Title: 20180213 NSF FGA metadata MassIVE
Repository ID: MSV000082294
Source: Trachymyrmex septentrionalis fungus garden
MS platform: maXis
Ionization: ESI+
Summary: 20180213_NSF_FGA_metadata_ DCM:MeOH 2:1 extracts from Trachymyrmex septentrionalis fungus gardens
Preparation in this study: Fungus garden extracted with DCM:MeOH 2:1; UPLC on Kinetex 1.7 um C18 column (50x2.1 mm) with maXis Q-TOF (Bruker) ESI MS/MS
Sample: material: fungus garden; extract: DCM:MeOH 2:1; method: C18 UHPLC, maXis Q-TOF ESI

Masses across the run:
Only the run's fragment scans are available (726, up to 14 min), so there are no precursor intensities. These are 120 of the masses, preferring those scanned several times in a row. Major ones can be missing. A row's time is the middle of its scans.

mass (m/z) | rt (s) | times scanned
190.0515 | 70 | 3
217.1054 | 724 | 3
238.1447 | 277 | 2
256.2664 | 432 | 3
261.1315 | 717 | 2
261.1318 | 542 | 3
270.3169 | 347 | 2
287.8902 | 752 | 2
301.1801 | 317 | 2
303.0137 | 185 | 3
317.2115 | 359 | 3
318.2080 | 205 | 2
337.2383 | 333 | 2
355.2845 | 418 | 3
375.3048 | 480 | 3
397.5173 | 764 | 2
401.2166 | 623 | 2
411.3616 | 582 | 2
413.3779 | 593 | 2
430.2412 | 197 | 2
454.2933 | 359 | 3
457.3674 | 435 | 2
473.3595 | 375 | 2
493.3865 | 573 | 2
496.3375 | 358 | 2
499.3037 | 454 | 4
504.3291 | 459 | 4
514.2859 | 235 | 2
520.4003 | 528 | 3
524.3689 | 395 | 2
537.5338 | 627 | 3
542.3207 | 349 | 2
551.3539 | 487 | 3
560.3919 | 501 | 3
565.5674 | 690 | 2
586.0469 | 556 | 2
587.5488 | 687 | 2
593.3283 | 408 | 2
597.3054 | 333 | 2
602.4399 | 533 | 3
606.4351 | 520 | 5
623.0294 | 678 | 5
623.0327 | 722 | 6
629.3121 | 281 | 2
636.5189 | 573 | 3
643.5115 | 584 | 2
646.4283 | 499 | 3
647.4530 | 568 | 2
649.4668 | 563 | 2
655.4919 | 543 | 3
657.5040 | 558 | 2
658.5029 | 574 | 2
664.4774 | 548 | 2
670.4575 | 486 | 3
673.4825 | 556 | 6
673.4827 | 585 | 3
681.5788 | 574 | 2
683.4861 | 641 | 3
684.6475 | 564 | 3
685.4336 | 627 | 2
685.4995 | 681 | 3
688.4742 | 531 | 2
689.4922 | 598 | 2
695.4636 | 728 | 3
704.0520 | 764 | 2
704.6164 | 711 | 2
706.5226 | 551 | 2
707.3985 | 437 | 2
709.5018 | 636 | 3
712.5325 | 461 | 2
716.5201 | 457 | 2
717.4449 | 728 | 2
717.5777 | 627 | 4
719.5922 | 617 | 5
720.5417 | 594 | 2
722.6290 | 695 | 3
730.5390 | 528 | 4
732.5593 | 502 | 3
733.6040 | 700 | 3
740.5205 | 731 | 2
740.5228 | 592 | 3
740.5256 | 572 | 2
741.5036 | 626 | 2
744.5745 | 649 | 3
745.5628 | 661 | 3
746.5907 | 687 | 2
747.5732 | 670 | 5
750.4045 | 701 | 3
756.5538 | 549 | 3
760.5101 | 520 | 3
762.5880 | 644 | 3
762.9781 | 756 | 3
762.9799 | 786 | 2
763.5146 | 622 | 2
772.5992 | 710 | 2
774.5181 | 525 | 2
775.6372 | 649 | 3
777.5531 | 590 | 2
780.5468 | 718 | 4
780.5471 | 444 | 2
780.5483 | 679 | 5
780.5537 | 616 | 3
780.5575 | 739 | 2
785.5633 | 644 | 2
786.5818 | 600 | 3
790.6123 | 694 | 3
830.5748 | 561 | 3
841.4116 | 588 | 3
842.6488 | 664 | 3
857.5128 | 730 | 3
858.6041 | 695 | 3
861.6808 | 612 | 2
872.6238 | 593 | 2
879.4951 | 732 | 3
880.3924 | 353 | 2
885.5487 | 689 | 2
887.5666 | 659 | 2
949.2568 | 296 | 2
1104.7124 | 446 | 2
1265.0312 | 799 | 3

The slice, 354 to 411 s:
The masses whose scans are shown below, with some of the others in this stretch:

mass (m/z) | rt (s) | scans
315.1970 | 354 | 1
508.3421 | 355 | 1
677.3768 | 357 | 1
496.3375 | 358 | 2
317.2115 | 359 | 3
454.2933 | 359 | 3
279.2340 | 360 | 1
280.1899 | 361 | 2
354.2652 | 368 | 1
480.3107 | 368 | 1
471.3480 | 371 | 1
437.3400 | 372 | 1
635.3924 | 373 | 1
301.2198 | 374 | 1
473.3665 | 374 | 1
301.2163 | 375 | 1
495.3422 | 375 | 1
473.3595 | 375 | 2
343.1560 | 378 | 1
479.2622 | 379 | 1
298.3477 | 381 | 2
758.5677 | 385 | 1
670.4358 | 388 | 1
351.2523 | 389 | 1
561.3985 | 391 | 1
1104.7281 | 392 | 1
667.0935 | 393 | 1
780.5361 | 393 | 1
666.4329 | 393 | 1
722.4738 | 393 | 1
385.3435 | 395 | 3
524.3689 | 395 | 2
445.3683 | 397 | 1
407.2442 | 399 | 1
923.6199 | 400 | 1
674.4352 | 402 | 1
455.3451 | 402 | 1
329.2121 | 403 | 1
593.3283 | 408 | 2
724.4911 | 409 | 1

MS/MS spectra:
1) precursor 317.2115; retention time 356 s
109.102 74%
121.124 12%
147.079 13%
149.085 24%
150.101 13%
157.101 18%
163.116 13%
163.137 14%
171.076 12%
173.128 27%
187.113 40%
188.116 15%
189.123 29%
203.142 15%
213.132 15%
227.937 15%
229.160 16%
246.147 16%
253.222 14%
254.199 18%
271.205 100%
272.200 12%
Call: Precursor loses CH2O2 to 271.205. C20H29O3+; most likely C20H28O3 as [M+H]+. No structure assigned. Much of the strong signal is not assigned to this ion.

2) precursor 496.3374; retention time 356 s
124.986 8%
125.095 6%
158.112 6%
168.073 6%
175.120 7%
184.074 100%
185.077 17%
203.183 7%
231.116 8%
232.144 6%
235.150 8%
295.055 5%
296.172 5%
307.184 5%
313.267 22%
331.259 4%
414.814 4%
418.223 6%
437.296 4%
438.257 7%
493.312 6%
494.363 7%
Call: Ion formula C24H51NO7P+; adduct and structure open. Likely class: Glycerophospholipids.

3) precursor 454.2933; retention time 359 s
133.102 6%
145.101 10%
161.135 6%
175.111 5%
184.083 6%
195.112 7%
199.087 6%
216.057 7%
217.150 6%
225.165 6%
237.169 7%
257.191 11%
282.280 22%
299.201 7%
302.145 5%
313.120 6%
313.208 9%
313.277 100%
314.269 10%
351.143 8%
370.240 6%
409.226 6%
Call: Ion formula C21H45NO7P+; adduct and structure open. Much of the strong signal is not assigned to this ion.

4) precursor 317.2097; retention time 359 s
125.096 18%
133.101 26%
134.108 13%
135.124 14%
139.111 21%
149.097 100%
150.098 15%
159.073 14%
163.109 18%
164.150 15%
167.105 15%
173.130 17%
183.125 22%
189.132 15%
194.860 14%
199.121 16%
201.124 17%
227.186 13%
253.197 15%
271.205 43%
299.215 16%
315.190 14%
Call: Precursor loses CH2O2 to 271.205. Peaks explained: 271.205 C19H27O+, 253.197 C19H25+, 167.105 C10H15O2+, 139.111 C9H15O+, 133.101 C10H13+, 125.096 C8H13O+. C20H29O3+; most likely C20H28O3 as [M+H]+. No structure assigned.

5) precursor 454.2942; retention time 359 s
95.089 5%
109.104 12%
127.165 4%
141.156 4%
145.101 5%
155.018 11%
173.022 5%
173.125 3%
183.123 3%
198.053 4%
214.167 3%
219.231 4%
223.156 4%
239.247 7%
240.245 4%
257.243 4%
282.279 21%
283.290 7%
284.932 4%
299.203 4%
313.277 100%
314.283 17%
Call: Precursor loses C2H8NO4P to 313.277. Ion formula probably C21H45NO7P+.

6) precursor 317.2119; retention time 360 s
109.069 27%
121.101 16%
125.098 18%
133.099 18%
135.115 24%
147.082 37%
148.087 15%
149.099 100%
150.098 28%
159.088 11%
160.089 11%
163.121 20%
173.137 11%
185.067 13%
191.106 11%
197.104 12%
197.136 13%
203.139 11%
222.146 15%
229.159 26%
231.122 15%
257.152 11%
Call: Ion formula probably C20H29O3+. Much of the strong signal is not assigned to this ion.

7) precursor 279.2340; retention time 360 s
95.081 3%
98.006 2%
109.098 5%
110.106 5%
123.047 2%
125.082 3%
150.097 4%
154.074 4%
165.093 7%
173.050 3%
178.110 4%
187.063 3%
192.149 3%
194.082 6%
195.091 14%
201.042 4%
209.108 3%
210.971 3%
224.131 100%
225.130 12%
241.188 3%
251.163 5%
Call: Ion formula C18H31O2+; adduct and structure open. This scan alone may not settle the call. Much of the strong signal is not assigned to this ion.

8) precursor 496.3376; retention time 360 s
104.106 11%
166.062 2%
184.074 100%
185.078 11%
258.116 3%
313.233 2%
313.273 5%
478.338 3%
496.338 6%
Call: Fragments are those of a lysophosphatidylcholine. Mass fits LPC 16:0, C24H50NO7P, as [M+H]+.

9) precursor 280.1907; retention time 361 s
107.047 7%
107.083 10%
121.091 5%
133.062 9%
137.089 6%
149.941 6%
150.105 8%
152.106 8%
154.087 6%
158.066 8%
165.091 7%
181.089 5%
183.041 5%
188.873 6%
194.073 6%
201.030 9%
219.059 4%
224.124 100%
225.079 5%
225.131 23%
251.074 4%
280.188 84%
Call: Ion formula C16H26NO3+; adduct and structure open. This scan alone may not settle the call. Much of the strong signal is not assigned to this ion.

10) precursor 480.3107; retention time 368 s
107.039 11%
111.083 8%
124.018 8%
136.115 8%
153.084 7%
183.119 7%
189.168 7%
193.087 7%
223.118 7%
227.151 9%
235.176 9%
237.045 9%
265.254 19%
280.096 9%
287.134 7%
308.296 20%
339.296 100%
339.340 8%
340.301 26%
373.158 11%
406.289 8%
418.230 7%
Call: Peaks explained: 308.296 C20H38NO+, 265.254 C18H33O+. Ion formula probably C23H47NO7P+.

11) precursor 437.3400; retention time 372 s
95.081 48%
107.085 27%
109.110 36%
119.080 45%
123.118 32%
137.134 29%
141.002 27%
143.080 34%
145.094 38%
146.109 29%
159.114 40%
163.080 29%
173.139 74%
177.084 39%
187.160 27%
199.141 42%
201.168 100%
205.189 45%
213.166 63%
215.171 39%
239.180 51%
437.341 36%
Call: Ion formula probably C30H45O2+. Much of the strong signal is not assigned to this ion.

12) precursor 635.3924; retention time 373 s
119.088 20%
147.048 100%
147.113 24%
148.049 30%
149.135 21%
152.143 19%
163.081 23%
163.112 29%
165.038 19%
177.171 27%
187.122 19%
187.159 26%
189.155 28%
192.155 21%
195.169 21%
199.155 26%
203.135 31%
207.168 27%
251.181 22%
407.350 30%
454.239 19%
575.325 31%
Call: By mass alone: 163.112 C11H15O+, 152.143 C10H18N+.

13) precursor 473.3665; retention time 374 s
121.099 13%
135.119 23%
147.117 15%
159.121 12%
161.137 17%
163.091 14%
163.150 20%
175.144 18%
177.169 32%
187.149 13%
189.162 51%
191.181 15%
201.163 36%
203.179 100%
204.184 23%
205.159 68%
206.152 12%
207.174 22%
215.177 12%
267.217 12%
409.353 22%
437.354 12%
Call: Precursor loses CH2O2 + H2O to 409.353. By mass alone: 147.117 C11H15+.

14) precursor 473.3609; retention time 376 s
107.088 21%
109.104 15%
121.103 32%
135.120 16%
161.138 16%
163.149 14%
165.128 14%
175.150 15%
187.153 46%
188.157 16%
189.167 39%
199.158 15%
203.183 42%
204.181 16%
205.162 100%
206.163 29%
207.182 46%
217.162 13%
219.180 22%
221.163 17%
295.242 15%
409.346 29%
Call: Precursor loses CH2O2 + H2O to 409.346. Ion formula C30H49O4+; adduct and structure open. Much of the strong signal is not assigned to this ion.

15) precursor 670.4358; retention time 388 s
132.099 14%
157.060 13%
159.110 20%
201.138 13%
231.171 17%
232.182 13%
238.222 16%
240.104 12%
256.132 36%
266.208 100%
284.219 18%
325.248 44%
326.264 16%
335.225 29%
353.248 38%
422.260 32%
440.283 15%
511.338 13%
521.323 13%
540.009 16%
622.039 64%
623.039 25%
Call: Ion formula probably C33H60N5O9+.
Chance of each structure for C33H59N5O9 [M+H]+:
  Stephensiolide I, CCCCCCCCCCCC(=O)NC1C(=O)NC(CO)C(=O)NC(CO)C(=O)NC(C(C)C)C(=O)NC(C(C)CC)C(=O)OC1C, p=38%
  something else, p=62%

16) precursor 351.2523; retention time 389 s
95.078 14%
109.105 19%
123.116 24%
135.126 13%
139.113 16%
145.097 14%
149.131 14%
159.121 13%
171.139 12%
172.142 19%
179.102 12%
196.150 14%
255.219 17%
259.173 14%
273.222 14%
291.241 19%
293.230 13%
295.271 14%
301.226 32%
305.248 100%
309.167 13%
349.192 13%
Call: Precursor loses CH2O2 to 305.248. Peaks explained: 305.248 C20H33O2+, 273.222 C19H29O+, 149.131 C11H17+, 123.116 C9H15+. Ion formula C21H35O4+; adduct and structure open. Much of the strong signal is not assigned to this ion.

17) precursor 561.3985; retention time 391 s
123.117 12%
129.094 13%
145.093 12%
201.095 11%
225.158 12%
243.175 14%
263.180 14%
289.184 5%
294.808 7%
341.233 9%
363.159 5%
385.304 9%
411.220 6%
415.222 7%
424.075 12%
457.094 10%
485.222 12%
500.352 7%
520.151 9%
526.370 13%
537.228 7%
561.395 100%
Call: Ion formula probably C28H58NaO9+. This ion alone may not settle the call.

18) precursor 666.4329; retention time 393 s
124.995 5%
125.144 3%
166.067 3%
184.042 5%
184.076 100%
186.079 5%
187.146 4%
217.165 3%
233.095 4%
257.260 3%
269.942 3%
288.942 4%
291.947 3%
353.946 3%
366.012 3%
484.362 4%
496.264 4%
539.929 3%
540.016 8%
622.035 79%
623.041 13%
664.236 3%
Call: Ion formula probably C33H65NO10P+. Likely class: Glycerophospholipids.

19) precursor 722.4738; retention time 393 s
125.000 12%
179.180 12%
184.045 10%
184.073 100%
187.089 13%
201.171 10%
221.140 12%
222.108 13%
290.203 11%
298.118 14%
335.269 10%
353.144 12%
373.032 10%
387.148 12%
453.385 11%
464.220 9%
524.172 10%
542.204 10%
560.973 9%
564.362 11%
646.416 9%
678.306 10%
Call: [M+H]+ of PC 32:6, C40H68NO8P (rule-based lipid annotation).

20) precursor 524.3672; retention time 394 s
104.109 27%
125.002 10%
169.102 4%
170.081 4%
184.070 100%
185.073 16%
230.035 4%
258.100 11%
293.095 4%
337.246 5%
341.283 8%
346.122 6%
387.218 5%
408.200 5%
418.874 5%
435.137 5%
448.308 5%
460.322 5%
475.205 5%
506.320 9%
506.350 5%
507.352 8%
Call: Peaks explained: 341.283 C24H37O+, 170.081 C8H12NO3+, 169.102 C13H13+. Ion formula probably C26H55NO7P+.

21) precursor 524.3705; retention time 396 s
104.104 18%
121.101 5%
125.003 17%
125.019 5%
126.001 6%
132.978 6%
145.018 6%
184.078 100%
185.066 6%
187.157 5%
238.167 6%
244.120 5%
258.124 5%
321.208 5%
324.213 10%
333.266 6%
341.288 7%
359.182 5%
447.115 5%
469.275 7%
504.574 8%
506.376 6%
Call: Fragment formulas: 258.124 C12H21NO3P+, 121.101 C9H13+. Ion formula C26H55NO7P+; adduct and structure open. Much of the strong signal is not assigned to this ion.

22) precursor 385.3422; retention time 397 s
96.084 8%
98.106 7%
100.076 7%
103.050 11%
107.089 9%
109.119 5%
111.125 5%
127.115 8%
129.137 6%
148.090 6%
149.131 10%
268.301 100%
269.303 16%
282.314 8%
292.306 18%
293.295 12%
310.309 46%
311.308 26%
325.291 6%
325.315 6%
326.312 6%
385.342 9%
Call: Precursor loses C2H5NO2 to 310.309. By mass alone: 100.076 C5H10NO+. Tentative formulas, best first: C22H45N2O3+ 0.37.

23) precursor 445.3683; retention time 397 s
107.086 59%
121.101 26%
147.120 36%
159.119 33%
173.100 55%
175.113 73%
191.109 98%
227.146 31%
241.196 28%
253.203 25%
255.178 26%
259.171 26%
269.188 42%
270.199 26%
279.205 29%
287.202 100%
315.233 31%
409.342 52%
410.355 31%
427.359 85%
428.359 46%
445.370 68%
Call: Precursor loses H2O to 427.359. Ion formula probably C29H49O3+. This scan alone may not settle the call.

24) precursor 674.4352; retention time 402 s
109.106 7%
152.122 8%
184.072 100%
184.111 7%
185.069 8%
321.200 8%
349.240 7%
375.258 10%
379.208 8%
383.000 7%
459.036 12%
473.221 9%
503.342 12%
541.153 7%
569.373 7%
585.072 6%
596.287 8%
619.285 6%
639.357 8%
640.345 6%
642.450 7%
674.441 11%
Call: A weak lead: PS 29:1, C35H66NO10P, [M+H-H2O]+. This scan alone may not settle the call.

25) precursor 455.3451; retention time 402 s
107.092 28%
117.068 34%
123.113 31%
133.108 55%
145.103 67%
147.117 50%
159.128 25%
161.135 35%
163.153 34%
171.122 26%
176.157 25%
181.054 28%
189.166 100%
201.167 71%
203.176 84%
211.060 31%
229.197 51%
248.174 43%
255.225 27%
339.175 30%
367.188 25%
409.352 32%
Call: By mass alone: 147.117 C11H15+.

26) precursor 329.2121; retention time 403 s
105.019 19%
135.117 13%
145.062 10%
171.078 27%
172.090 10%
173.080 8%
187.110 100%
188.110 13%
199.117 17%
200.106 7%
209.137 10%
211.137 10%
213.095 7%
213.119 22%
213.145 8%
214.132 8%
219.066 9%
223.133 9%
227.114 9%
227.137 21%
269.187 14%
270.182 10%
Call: C21H29O3+; most likely C21H28O3 as [M+H]+. No structure assigned. Much of the strong signal is not assigned to this ion.

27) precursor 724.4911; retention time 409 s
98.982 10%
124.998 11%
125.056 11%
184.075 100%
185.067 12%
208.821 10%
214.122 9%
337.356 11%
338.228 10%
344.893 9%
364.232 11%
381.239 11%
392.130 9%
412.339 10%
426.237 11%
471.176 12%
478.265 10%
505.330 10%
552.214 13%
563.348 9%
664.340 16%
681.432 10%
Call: Fragments are those of a phosphatidylcholine. Mass fits PC 32:5, C40H70NO8P, as [M+H]+.

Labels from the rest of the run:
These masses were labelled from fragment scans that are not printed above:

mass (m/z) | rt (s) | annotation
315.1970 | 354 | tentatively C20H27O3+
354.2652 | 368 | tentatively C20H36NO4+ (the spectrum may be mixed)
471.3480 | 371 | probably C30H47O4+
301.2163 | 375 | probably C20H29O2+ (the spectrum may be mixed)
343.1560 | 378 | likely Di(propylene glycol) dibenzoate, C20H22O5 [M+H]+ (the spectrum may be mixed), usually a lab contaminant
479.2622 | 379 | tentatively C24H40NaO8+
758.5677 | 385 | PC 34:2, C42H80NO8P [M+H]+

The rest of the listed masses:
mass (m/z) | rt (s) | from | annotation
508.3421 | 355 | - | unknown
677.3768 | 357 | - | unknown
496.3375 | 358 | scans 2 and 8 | LPC 16:0, C24H50NO7P [M+H]+
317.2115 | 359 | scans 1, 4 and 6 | probably C20H28O3 [M+H]+ (the spectrum may be mixed)
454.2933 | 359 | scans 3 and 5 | probably C21H45NO7P+ (the spectrum may be mixed)
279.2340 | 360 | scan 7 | probably C18H31O2+ (the spectrum may be mixed)
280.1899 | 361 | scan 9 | probably C16H26NO3+ (the spectrum may be mixed)
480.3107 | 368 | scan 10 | tentatively C23H47NO7P+
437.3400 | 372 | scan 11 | tentatively C30H45O2+ (the spectrum may be mixed)
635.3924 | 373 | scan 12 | unknown
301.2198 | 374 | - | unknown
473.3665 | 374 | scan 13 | unknown
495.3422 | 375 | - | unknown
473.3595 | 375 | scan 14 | probably C30H49O4+ (the spectrum may be mixed)
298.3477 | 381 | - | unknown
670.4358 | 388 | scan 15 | tentatively C33H60N5O9+
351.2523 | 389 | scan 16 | probably C21H35O4+ (the spectrum may be mixed)
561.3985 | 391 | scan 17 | tentatively C28H58NaO9+
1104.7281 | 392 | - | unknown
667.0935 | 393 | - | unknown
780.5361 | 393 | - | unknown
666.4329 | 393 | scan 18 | tentatively C33H65NO10P+
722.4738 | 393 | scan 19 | PC 32:6, C40H68NO8P [M+H]+
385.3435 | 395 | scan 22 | unknown
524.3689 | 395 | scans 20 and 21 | tentatively C26H55NO7P+
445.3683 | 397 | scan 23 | tentatively C29H49O3+
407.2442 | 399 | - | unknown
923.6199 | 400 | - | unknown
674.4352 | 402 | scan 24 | tentatively PS 29:1, C35H66NO10P [M+H-H2O]+
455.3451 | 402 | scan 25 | unknown
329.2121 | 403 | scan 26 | probably C21H28O3 [M+H]+ (the spectrum may be mixed)
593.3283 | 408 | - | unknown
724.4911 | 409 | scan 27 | PC 32:5, C40H70NO8P [M+H]+